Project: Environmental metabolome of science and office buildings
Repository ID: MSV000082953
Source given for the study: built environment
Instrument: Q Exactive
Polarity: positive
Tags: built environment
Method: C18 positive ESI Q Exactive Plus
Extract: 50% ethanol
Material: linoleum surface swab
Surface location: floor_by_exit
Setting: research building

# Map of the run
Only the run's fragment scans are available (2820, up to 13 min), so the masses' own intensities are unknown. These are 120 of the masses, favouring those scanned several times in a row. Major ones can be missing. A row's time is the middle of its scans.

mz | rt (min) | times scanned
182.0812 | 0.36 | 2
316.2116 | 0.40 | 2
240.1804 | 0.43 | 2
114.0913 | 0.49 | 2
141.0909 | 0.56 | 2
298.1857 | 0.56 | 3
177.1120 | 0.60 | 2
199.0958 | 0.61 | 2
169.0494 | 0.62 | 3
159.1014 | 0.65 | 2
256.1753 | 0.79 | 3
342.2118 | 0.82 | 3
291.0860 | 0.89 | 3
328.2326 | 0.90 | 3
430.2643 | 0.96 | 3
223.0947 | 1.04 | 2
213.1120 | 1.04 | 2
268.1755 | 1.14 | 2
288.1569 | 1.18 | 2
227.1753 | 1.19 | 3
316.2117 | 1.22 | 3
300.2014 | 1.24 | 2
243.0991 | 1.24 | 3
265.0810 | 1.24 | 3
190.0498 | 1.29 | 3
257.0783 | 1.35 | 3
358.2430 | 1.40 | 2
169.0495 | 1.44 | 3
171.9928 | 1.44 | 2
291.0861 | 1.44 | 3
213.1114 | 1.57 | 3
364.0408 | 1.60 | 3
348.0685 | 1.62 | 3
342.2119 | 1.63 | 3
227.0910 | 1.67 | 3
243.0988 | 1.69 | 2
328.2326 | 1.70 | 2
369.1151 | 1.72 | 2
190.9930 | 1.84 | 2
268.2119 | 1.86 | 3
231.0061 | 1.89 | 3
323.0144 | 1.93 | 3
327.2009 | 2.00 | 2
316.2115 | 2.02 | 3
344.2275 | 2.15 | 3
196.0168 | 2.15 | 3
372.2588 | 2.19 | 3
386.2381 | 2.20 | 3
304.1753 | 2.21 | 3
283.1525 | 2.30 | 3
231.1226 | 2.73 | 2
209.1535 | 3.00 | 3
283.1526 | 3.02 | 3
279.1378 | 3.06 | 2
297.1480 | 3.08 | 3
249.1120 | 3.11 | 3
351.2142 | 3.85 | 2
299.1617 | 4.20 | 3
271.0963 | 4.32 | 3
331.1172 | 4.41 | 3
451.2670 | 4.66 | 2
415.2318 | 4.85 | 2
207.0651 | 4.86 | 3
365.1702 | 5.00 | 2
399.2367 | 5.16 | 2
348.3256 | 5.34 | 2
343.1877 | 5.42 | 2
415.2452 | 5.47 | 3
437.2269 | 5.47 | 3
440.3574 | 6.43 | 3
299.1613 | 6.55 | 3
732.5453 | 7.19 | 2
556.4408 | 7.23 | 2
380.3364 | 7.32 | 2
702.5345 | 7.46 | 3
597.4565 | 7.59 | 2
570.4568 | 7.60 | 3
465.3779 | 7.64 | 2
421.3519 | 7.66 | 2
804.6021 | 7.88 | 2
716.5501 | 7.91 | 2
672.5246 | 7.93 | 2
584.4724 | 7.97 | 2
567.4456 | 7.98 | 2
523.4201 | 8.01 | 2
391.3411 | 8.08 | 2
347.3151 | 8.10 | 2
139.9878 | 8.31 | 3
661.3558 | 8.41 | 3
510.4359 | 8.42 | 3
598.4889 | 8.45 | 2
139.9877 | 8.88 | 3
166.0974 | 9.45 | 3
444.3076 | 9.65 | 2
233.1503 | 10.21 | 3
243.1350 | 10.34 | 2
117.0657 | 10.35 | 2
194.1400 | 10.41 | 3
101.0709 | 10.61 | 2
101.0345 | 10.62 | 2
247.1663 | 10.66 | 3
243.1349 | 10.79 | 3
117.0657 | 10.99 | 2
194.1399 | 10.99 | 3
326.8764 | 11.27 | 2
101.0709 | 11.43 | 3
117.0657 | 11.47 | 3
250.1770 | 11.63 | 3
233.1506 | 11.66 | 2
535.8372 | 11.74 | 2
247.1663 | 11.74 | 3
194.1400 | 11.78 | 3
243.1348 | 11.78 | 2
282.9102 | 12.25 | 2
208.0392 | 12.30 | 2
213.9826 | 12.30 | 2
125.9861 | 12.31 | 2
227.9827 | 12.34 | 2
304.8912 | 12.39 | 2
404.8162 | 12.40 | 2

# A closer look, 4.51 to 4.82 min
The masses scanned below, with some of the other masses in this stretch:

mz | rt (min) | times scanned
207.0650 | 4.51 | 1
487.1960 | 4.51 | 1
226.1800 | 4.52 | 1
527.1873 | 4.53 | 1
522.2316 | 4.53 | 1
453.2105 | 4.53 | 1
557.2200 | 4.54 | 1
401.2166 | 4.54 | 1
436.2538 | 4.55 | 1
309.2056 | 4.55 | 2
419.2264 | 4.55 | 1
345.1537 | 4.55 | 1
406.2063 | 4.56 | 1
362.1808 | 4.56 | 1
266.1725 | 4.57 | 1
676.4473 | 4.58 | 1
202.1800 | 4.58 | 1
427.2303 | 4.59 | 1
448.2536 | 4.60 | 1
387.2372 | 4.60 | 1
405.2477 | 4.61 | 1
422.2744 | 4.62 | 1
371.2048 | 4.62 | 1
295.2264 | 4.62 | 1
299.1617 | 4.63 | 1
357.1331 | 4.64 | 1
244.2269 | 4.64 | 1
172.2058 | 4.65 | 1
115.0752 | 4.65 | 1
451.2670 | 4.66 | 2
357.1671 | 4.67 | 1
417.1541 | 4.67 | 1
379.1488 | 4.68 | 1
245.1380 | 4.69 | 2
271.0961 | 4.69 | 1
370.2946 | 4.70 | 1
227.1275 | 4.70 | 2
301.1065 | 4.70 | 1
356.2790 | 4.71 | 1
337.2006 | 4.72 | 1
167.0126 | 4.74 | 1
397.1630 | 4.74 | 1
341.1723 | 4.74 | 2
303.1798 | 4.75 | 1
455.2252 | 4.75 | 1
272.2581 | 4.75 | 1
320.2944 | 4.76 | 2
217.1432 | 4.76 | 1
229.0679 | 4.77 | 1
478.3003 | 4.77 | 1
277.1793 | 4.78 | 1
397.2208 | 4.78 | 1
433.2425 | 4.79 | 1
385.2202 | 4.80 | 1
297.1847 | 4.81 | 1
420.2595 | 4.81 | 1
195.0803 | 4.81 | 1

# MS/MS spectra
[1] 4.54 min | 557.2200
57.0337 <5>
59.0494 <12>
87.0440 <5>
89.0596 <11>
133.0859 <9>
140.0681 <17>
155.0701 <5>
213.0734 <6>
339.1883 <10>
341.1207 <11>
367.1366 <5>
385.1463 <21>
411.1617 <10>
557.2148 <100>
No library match. Formula: undetermined. Precursor loses C6H10O4 to 411.1617. Fragments with one fitting formula: 155.0701 C8H11O3+, 133.0859 C6H13O3+, 89.0596 C4H9O2+, 87.0440 C4H7O2+, 59.0494 C3H7O+, 57.0337 C3H5O+. Often a marker: 133.0859 (polyethylene glycol unit), 89.0596 (polyethylene glycol unit); isomers are possible.

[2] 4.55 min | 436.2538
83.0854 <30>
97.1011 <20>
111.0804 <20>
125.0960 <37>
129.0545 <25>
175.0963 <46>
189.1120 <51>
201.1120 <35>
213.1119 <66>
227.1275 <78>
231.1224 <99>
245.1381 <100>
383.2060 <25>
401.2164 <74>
Best ion formula, uncertain: C20H38NO9+.
Assigned peaks:
m/z 83.0854 C6H11+
m/z 97.1011 C7H13+
m/z 111.0804 C7H11O+
m/z 125.0960 C8H13O+
m/z 129.0545 C6H9O3+
m/z 175.0963 C8H15O4+
m/z 189.1120 C9H17O4+
m/z 201.1120 C10H17O4+
m/z 213.1119 C11H17O4+
m/z 227.1275 C12H19O4+
m/z 231.1224 C11H19O5+
m/z 245.1381 C12H21O5+
m/z 383.2060 C20H31O7+ (2 H2O + NH3 lost)
m/z 401.2164 C20H33O8+ (H2O + NH3 lost)

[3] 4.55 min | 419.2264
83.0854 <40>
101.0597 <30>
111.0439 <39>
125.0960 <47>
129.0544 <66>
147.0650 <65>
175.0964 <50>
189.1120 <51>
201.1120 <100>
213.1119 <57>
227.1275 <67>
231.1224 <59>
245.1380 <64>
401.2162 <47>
[M+H]+ of C20H34O9; a weak lead is (AA-BD)2 linear, O=C(O)CCCCC(=O)OCCCCOC(=O)CCCCC(=O)OCCCCO or something close to it. (p = 0.55).
Assigned peaks:
m/z 83.0854 C6H11+
m/z 101.0597 C5H9O2+
m/z 111.0439 C6H7O2+
m/z 125.0960 C8H13O+
m/z 129.0544 C6H9O3+
m/z 147.0650 C6H11O4+
m/z 175.0964 C8H15O4+
m/z 189.1120 C9H17O4+
m/z 201.1120 C10H17O4+
m/z 213.1119 C11H17O4+
m/z 227.1275 C12H19O4+
m/z 231.1224 C11H19O5+
m/z 245.1380 C12H21O5+
m/z 401.2162 C20H33O8+ (H2O lost)
Possible structures for C20H34O9 [M+H]+ (probability):
(AA-BD)2 linear, O=C(O)CCCCC(=O)OCCCCOC(=O)CCCCC(=O)OCCCCO: 30%
not listed: 70%

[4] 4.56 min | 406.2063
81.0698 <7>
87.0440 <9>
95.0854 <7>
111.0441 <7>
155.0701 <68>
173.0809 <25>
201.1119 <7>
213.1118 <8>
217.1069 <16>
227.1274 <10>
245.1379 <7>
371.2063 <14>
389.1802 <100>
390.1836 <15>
Tentatively 1,4,7,14,17-pentaoxacyclotricosane-8,13,18,23-tetrone, O=C1CCCCC(=O)OCCOC(=O)CCCCC(=O)OCCOCCO1 (C18H28O9, [M+NH4]+). (p = 0.60).
Assigned peaks:
m/z 81.0698 C6H9+
m/z 87.0440 C4H7O2+
m/z 95.0854 C7H11+
m/z 111.0441 C6H7O2+
m/z 155.0701 C8H11O3+
m/z 173.0809 C8H13O4+
m/z 201.1119 C10H17O4+
m/z 213.1118 C11H17O4+
m/z 217.1069 C10H17O5+
m/z 227.1274 C12H19O4+
m/z 245.1379 C12H21O5+
m/z 389.1802 C18H29O9+ (NH3 lost)
Possible structures for C18H28O9 [M+NH4]+ (probability):
1,4,7,14,17-pentaoxacyclotricosane-8,13,18,23-tetrone, O=C1CCCCC(=O)OCCOC(=O)CCCCC(=O)OCCOCCO1: 60%
not listed: 40%

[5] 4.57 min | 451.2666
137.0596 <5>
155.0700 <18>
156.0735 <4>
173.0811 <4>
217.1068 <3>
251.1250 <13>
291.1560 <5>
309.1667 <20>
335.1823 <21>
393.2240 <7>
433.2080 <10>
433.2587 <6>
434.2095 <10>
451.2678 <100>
Best ion formula, uncertain: C23H40NaO7+. A better scan would help confirm this. (p = 0.70).
Assigned peaks:
m/z 137.0596 C8H9O2+
m/z 155.0700 C8H11O3+
m/z 173.0811 C8H13O4+
m/z 217.1068 C10H17O5+
m/z 251.1250 C12H20NaO4+
m/z 291.1560 C15H24NaO4+
m/z 309.1667 C15H26NaO5+
m/z 335.1823 C17H28NaO5+
m/z 393.2240 C20H34NaO6+ (C3H6O lost)
m/z 451.2678 precursor

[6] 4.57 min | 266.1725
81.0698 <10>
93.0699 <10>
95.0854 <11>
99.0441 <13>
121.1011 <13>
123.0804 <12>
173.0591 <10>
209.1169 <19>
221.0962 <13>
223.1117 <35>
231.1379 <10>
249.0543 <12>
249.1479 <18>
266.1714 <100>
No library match. Formula: undetermined. Fragments with one fitting formula: 99.0441 C5H7O2+, 95.0854 C7H11+, 81.0698 C6H9+.

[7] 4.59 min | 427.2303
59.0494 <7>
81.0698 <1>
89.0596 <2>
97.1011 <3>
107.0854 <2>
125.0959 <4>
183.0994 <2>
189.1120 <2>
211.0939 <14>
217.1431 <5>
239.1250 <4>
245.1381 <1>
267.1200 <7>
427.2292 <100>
Best ion formula, uncertain: C20H36NaO8+.
Assigned peaks:
m/z 59.0494 C3H7O+
m/z 81.0698 C6H9+
m/z 89.0596 C4H9O2+
m/z 97.1011 C7H13+
m/z 107.0854 C8H11+
m/z 125.0959 C8H13O+
m/z 183.0994 C8H16NaO3+
m/z 189.1120 C9H17O4+
m/z 211.0939 C9H16NaO4+
m/z 217.1431 C11H21O4+
m/z 239.1250 C11H20NaO4+
m/z 245.1381 C12H21O5+
m/z 267.1200 C12H20NaO5+
m/z 427.2292 precursor

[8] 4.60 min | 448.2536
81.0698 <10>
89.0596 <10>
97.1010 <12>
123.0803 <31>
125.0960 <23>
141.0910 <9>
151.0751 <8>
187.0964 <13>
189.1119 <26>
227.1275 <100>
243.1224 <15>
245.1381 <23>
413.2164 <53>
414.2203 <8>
Best ion formula, uncertain: C21H38NO9+.
Assigned peaks:
m/z 81.0698 C6H9+
m/z 89.0596 C4H9O2+
m/z 97.1010 C7H13+
m/z 123.0803 C8H11O+
m/z 125.0960 C8H13O+
m/z 141.0910 C8H13O2+
m/z 151.0751 C9H11O2+
m/z 187.0964 C9H15O4+
m/z 189.1119 C9H17O4+
m/z 227.1275 C12H19O4+
m/z 243.1224 C12H19O5+
m/z 245.1381 C12H21O5+
m/z 413.2164 C21H33O8+ (H2O + NH3 lost)

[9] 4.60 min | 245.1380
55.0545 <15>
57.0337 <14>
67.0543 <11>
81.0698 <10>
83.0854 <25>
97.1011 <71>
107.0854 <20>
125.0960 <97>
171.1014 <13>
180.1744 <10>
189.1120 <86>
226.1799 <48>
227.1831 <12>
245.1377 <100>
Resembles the [M+H]+ spectrum of Diethyl 2-methyl-3-oxosuccinate (CCOC(=O)C(=O)C(C)C(=O)OCC, m/z 203.0914); the precursor differs by +C3H6. Ion C12H21O5+, neutral C12H20O5. Treat the relationship as a lead only.
Assigned peaks:
m/z 55.0545 C4H7+
m/z 57.0337 C3H5O+
m/z 67.0543 C5H7+
m/z 81.0698 C6H9+
m/z 83.0854 C6H11+
m/z 97.1011 C7H13+
m/z 107.0854 C8H11+
m/z 125.0960 C8H13O+
m/z 171.1014 C9H15O3+ (C3H6O2 lost)
m/z 189.1120 C9H17O4+ (C3H4O lost)
m/z 245.1377 precursor

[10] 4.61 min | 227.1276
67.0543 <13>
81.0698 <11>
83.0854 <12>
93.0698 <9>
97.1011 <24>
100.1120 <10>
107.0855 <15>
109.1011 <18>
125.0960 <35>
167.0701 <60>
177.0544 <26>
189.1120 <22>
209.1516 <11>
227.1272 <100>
Comes out with scan 9, and the two masses fit one molecule, C12H20O5, as [M+H]+ there and [M+H-H2O]+ here. That would make the ion C12H19O4+.
Assigned peaks:
m/z 67.0543 C5H7+
m/z 81.0698 C6H9+
m/z 83.0854 C6H11+
m/z 93.0698 C7H9+
m/z 97.1011 C7H13+
m/z 107.0855 C8H11+
m/z 109.1011 C8H13+
m/z 125.0960 C8H13O+
m/z 167.0701 C9H11O3+ (C3H8O lost)
m/z 189.1120 C9H17O4+ (C3H2 lost)
m/z 227.1272 precursor

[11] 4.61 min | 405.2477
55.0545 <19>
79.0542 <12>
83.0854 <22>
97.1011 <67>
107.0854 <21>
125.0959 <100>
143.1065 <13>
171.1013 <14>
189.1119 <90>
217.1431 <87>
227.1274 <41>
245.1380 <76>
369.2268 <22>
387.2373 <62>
Best ion formula, uncertain: C20H37O8+.
Assigned peaks:
m/z 55.0545 C4H7+
m/z 79.0542 C6H7+
m/z 83.0854 C6H11+
m/z 97.1011 C7H13+
m/z 107.0854 C8H11+
m/z 125.0959 C8H13O+
m/z 143.1065 C8H15O2+
m/z 171.1013 C9H15O3+
m/z 189.1119 C9H17O4+
m/z 217.1431 C11H21O4+
m/z 227.1274 C12H19O4+
m/z 245.1380 C12H21O5+
m/z 369.2268 C20H33O6+ (2 H2O lost)
m/z 387.2373 C20H35O7+ (H2O lost)

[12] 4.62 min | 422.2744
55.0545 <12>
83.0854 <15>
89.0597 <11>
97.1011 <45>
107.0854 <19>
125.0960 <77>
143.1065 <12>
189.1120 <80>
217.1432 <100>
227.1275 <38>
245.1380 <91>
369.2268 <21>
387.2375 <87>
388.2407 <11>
Best ion formula, uncertain: C20H40NO8+.
Assigned peaks:
m/z 55.0545 C4H7+
m/z 83.0854 C6H11+
m/z 89.0597 C4H9O2+
m/z 97.1011 C7H13+
m/z 107.0854 C8H11+
m/z 125.0960 C8H13O+
m/z 143.1065 C8H15O2+
m/z 189.1120 C9H17O4+
m/z 217.1432 C11H21O4+
m/z 227.1275 C12H19O4+
m/z 245.1380 C12H21O5+
m/z 369.2268 C20H33O6+ (2 H2O + NH3 lost)
m/z 387.2375 C20H35O7+ (H2O + NH3 lost)

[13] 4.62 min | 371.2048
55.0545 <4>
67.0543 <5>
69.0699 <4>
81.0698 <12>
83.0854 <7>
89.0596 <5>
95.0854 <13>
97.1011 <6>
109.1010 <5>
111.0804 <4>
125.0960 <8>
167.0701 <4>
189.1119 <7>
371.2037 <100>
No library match. Formula: undetermined. Fragments with one fitting formula: 125.0960 C8H13O+, 111.0804 C7H11O+, 109.1010 C8H13+, 97.1011 C7H13+, 95.0854 C7H11+, 89.0596 C4H9O2+, 83.0854 C6H11+, 81.0698 C6H9+, 69.0699 C5H9+, 67.0543 C5H7+, 55.0545 C4H7+. Often a marker: 89.0596 (polyethylene glycol unit); isomers are possible.

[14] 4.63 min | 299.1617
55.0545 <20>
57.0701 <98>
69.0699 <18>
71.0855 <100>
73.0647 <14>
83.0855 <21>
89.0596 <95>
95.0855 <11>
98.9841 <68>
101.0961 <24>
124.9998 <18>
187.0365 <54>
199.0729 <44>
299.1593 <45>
Best ion formula, uncertain: C12H28O6P+. (p = 0.63). Class: Organic phosphoric acids and derivatives.
Assigned peaks:
m/z 55.0545 C4H7+
m/z 57.0701 C4H9+
m/z 69.0699 C5H9+
m/z 71.0855 C5H11+
m/z 73.0647 C4H9O+
m/z 83.0855 C6H11+
m/z 89.0596 C4H9O2+
m/z 95.0855 C7H11+
m/z 98.9841 H4O4P+
m/z 101.0961 C6H13O+
m/z 124.9998 C2H6O4P+
m/z 187.0365 C4H12O6P+
m/z 199.0729 C6H16O5P+
m/z 299.1593 precursor
Possible structures for C12H27O6P [M+H]+ (probability):
2-(2-octoxyethoxy)ethyl dihydrogen phosphate, CCCCCCCCOCCOCCOP(=O)(O)O: 15%
Bis(2-butoxyethyl) hydrogen phosphate, CCCCOCCOP(=O)(O)OCCOCCCC: 11%
bis(2-hydroxyethyl) octyl phosphate, CCCCCCCCOP(=O)(OCCO)OCCO: 7%
not listed: 67%

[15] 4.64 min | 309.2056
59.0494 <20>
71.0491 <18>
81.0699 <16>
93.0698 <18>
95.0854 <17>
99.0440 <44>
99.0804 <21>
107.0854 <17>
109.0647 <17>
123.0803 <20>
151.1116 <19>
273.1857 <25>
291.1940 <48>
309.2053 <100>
Ion formula C18H29O4+; adduct and structure open. (p = 1.00).
Assigned peaks:
m/z 59.0494 C3H7O+
m/z 71.0491 C4H7O+
m/z 81.0699 C6H9+
m/z 93.0698 C7H9+
m/z 95.0854 C7H11+
m/z 99.0440 C5H7O2+
m/z 99.0804 C6H11O+
m/z 107.0854 C8H11+
m/z 109.0647 C7H9O+
m/z 123.0803 C8H11O+
m/z 151.1116 C10H15O+
m/z 273.1857 C18H25O2+ (2 H2O lost)
m/z 309.2053 precursor

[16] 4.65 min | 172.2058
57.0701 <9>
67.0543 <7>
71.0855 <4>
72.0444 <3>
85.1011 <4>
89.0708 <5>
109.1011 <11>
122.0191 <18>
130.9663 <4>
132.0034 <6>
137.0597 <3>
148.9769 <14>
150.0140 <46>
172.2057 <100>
Best ion formula, uncertain: C11H26N+. The call may need more than this one scan.

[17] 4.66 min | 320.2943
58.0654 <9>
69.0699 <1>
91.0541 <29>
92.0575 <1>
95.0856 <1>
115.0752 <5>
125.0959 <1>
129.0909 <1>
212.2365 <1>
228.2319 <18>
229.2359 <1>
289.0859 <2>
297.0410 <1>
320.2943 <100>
C21H38NO+; most likely C21H38NO as [M]+. No structure assigned. (p = 0.89).
Assigned peaks:
m/z 58.0654 C3H8N+
m/z 69.0699 C5H9+
m/z 91.0541 C7H7+
m/z 125.0959 C8H13O+
m/z 228.2319 C14H30NO+ (C7H8 lost)
m/z 320.2943 precursor

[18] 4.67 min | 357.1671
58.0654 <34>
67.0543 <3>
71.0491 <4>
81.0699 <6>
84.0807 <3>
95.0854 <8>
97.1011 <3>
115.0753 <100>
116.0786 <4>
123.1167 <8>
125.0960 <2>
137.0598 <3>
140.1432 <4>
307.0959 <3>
C19H26NaO5+; most likely C19H26O5 as [M+Na]+. No structure assigned. Another ion of the same compound would help confirm this. (p = 0.85).
Assigned peaks:
m/z 71.0491 C4H7O+
m/z 81.0699 C6H9+
m/z 95.0854 C7H11+
m/z 115.0753 C6H11O2+
m/z 123.1167 C9H15+

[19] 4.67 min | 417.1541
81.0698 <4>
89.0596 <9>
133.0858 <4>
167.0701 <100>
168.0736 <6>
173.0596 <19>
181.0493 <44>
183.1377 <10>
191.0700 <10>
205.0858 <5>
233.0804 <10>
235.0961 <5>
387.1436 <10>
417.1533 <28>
Ion formula C22H25O8+; adduct and structure open. (p = 0.98).
Assigned peaks:
m/z 81.0698 C6H9+
m/z 89.0596 C4H9O2+
m/z 133.0858 C6H13O3+
m/z 167.0701 C9H11O3+
m/z 173.0596 C11H9O2+
m/z 181.0493 C9H9O4+
m/z 183.1377 C11H19O2+
m/z 191.0700 C11H11O3+
m/z 205.0858 C12H13O3+
m/z 233.0804 C13H13O4+
m/z 235.0961 C13H15O4+
m/z 387.1436 C21H23O7+ (CH2O lost)
m/z 417.1533 precursor

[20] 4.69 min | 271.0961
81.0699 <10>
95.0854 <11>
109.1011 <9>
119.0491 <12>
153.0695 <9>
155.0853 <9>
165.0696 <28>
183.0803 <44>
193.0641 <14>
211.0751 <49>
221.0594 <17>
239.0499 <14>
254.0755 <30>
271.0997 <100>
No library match. Formula: undetermined. Precursor loses C2H4O2 to 211.0751. Fragments with one fitting formula: 155.0853 C12H11+, 81.0699 C6H9+.

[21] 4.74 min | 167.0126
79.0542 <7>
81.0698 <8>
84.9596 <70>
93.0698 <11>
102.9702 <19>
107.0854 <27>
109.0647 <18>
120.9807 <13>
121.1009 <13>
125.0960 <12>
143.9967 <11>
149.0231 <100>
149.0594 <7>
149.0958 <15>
Likely inorganic or metal-containing ion. A better scan would help confirm this. (p = 0.78)

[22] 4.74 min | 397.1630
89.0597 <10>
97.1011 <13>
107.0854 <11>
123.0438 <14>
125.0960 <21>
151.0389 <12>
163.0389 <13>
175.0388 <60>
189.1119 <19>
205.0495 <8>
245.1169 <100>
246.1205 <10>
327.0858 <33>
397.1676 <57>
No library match. Formula candidates: C23H25O6+ 0.34. Fragments with one fitting formula: 125.0960 C8H13O+, 123.0438 C7H7O2+, 107.0854 C8H11+, 97.1011 C7H13+, 89.0597 C4H9O2+.

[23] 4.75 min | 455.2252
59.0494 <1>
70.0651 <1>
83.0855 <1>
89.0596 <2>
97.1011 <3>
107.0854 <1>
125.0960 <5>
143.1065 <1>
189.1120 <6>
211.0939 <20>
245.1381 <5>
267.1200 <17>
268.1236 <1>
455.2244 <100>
Best ion formula, uncertain: C21H36NaO9+.
Assigned peaks:
m/z 59.0494 C3H7O+
m/z 83.0855 C6H11+
m/z 89.0596 C4H9O2+
m/z 97.1011 C7H13+
m/z 107.0854 C8H11+
m/z 125.0960 C8H13O+
m/z 143.1065 C8H15O2+
m/z 189.1120 C9H17O4+
m/z 211.0939 C9H16NaO4+
m/z 245.1381 C12H21O5+
m/z 267.1200 C12H20NaO5+
m/z 455.2244 precursor

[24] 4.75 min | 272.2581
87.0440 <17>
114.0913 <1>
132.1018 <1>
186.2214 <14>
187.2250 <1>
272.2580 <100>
[M]+ of C16H34NO2; probably 3-carboxypropyl-decyl-dimethylazanium, CCCCCCCCCC[N+](C)(C)CCCC(=O)O or a near isomer. (p = 0.76).
Assigned peaks:
m/z 87.0440 C4H7O2+
m/z 132.1018 C6H14NO2+
m/z 186.2214 C12H28N+ (C4H6O2 lost)
m/z 272.2580 precursor

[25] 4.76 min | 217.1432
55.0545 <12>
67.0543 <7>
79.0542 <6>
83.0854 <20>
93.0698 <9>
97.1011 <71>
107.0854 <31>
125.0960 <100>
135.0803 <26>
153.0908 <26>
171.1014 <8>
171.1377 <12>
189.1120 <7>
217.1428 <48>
Tentatively azelaic acid monoethyl ester, CCOC(=O)CCCCCCCC(=O)O (C11H20O4, [M+H]+). (p = 0.55).
Assigned peaks:
m/z 55.0545 C4H7+
m/z 67.0543 C5H7+
m/z 79.0542 C6H7+
m/z 83.0854 C6H11+
m/z 93.0698 C7H9+
m/z 97.1011 C7H13+
m/z 107.0854 C8H11+
m/z 125.0960 C8H13O+ (C3H8O3 lost)
m/z 135.0803 C9H11O+
m/z 153.0908 C9H13O2+
m/z 171.1014 C9H15O3+ (C2H6O lost)
m/z 171.1377 C10H19O2+ (CH2O2 lost)
m/z 189.1120 C9H17O4+ (C2H4 lost)
m/z 217.1428 precursor
Possible structures for C11H20O4 [M+H]+ (probability):
azelaic acid monoethyl ester, CCOC(=O)CCCCCCCC(=O)O: 55%
Undecanedioic acid, O=C(O)CCCCCCCCCC(=O)O: 3%
not listed: 42%

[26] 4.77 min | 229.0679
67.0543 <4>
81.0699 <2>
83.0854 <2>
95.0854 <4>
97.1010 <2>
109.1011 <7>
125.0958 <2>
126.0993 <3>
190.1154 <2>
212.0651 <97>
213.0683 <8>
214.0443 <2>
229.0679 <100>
C14H13OS+; most likely C14H12OS as [M+H]+. No structure assigned. (p = 0.75).
Assigned peaks:
m/z 212.0651 C14H12S+•
m/z 229.0679 precursor
Possible structures for C14H12OS [M+H]+ (probability):
2,8-dimethyldibenzothiophene 5-oxide, Cc1ccc2c(c1)-c1cc(C)ccc1S2=O: 16%
2-methyl-9H-thioxanthene 10-oxide, Cc1ccc2c(c1)Cc1ccccc1S2=O: 5%
2-methylsulfinyl-9H-fluorene, CS(=O)c1ccc2c(c1)Cc1ccccc1-2: 3%
3,7-dimethyldibenzothiophene 5-oxide, Cc1ccc2c(c1)S(=O)c1cc(C)ccc1-2: 3%
not listed: 73%

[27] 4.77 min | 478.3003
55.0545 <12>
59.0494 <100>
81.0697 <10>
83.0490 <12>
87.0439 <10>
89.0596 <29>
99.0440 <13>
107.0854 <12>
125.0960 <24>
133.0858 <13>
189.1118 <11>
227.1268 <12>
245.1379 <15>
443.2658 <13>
C23H44NO9+; most likely C23H40O9 as [M+NH4]+. No structure assigned. (p = 0.84).
Assigned peaks:
m/z 55.0545 C4H7+
m/z 59.0494 C3H7O+
m/z 81.0697 C6H9+
m/z 83.0490 C5H7O+
m/z 87.0439 C4H7O2+
m/z 89.0596 C4H9O2+
m/z 99.0440 C5H7O2+
m/z 107.0854 C8H11+
m/z 125.0960 C8H13O+
m/z 133.0858 C6H13O3+
m/z 189.1118 C9H17O4+
m/z 227.1268 C12H19O4+
m/z 245.1379 C12H21O5+

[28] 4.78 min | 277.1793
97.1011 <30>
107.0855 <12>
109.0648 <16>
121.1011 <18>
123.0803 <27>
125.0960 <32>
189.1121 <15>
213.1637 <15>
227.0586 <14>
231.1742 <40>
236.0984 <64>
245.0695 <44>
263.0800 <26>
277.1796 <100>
Ion formula C17H25O3+; adduct and structure open. (p = 1.00).
Assigned peaks:
m/z 97.1011 C7H13+
m/z 107.0855 C8H11+
m/z 109.0648 C7H9O+
m/z 121.1011 C9H13+
m/z 123.0803 C8H11O+
m/z 125.0960 C8H13O+
m/z 213.1637 C16H21+ (CH2O2 + H2O lost)
m/z 231.1742 C16H23O+ (CH2O2 lost)
m/z 277.1796 precursor
Possible structures for C17H24O3 [M+H]+ (probability):
13-Keto-8(14)-Podocarpen-18-oic acid, CC1(C(=O)O)CCCC2(C)C3CCC(=O)C=C3CCC12: 44%
not listed: 56%

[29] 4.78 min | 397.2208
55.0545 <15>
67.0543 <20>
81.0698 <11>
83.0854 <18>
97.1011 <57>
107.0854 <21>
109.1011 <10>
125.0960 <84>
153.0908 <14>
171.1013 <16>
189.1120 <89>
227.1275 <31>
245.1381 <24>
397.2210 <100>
Best ion formula, uncertain: C21H33O7+. Another ion of the same compound would help confirm this. (p = 0.79).
Assigned peaks:
m/z 55.0545 C4H7+
m/z 67.0543 C5H7+
m/z 81.0698 C6H9+
m/z 83.0854 C6H11+
m/z 97.1011 C7H13+
m/z 107.0854 C8H11+
m/z 109.1011 C8H13+
m/z 125.0960 C8H13O+
m/z 153.0908 C9H13O2+
m/z 171.1013 C9H15O3+
m/z 189.1120 C9H17O4+
m/z 227.1275 C12H19O4+
m/z 245.1381 C12H21O5+
m/z 397.2210 precursor

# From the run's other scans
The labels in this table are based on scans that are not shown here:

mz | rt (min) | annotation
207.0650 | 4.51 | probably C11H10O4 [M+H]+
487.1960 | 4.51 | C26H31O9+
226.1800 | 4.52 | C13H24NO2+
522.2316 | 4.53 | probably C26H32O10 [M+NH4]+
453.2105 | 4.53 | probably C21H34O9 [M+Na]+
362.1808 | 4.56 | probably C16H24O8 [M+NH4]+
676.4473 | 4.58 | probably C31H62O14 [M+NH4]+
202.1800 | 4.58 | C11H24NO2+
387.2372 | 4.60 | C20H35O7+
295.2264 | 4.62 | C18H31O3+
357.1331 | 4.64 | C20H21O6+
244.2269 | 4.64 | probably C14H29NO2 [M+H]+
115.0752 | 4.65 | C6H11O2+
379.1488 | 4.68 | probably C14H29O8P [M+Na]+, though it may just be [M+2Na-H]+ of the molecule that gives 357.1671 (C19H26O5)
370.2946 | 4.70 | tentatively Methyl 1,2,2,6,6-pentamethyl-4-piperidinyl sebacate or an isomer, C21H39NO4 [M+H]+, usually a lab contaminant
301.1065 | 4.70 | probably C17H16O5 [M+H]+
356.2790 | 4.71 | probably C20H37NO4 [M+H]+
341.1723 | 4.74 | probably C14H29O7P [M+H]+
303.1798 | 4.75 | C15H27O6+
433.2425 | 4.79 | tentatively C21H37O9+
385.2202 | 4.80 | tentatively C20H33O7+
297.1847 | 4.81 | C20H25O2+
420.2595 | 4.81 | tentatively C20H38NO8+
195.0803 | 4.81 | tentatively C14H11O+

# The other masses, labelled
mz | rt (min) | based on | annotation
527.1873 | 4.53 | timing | probably [M+Na]+ of the molecule that gives 522.2316 (C26H32O10)
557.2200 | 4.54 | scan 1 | unknown
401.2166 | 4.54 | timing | probably [M+H-H2O]+ of the molecule that gives 419.2264 (tentatively (AA-BD)2 linear or an isomer), usually a lab contaminant
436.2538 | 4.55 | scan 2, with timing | probably [M+NH4]+ of the molecule that gives 419.2264 (tentatively (AA-BD)2 linear or an isomer), usually a lab contaminant
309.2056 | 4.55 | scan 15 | C18H29O4+
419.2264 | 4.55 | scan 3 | tentatively (AA-BD)2 linear or an isomer, C20H34O9 [M+H]+, usually a lab contaminant
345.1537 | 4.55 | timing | probably [M+H]+ of the molecule that gives 362.1808 (C16H24O8)
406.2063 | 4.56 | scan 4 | tentatively 1,4,7,14,17-pentaoxacyclotricosane-8,13,18,23-tetrone, C18H28O9 [M+NH4]+, usually a lab contaminant
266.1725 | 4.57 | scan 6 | unknown
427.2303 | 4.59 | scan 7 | tentatively C20H36NaO8+
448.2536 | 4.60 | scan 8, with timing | probably [M+NH4]+ of the molecule that gives 453.2105 (C21H34O9)
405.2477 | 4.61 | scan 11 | tentatively C20H37O8+
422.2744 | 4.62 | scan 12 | tentatively C20H40NO8+
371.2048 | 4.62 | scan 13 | unknown
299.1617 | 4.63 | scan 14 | tentatively C12H28O6P+
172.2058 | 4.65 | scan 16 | tentatively C11H26N+
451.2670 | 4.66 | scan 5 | tentatively C23H40NaO7+
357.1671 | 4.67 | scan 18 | probably C19H26O5 [M+Na]+
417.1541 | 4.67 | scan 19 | C22H25O8+
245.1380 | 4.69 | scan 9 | probably C12H20O5 [M+H]+
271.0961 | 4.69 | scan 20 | unknown
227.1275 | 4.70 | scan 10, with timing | probably [M+H-H2O]+ of the molecule that gives 245.1380 (C12H20O5)
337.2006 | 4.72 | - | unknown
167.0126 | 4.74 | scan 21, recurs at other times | probably an inorganic or metal-containing ion (perhaps background, or a peak's tail)
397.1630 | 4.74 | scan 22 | unknown
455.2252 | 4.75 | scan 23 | tentatively C21H36NaO9+
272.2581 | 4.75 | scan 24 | likely 3-carboxypropyl-decyl-dimethylazanium or an isomer, C16H34NO2 [M]+, usually a lab contaminant
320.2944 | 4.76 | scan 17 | probably C21H38NO [M]+
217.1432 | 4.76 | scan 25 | tentatively azelaic acid monoethyl ester, C11H20O4 [M+H]+
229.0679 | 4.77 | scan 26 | probably C14H12OS [M+H]+
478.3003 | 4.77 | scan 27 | probably C23H40O9 [M+NH4]+
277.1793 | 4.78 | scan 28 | C17H25O3+
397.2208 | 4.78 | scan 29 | tentatively C21H33O7+

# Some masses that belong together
- At 4.53 min, 2 masses probably come from one molecule, C26H32O10: 522.2316 [M+NH4]+ and 527.1873 [M+Na]+.
- At 4.53 min, 2 masses probably come from one molecule, C21H34O9: 453.2105 [M+Na]+ and 448.2536 [M+NH4]+.
- At 4.55 min, 3 masses probably come from one molecule, tentatively (AA-BD)2 linear or an isomer (C20H34O9), usually a lab contaminant: 419.2264 [M+H]+, 436.2538 [M+NH4]+ and 401.2166 [M+H-H2O]+.
- At 4.56 min, 2 masses probably come from one molecule, C16H24O8: 362.1808 [M+NH4]+ and 345.1537 [M+H]+.
- At 4.69 min, 2 masses probably come from one molecule, C12H20O5: 245.1380 [M+H]+ and 227.1275 [M+H-H2O]+.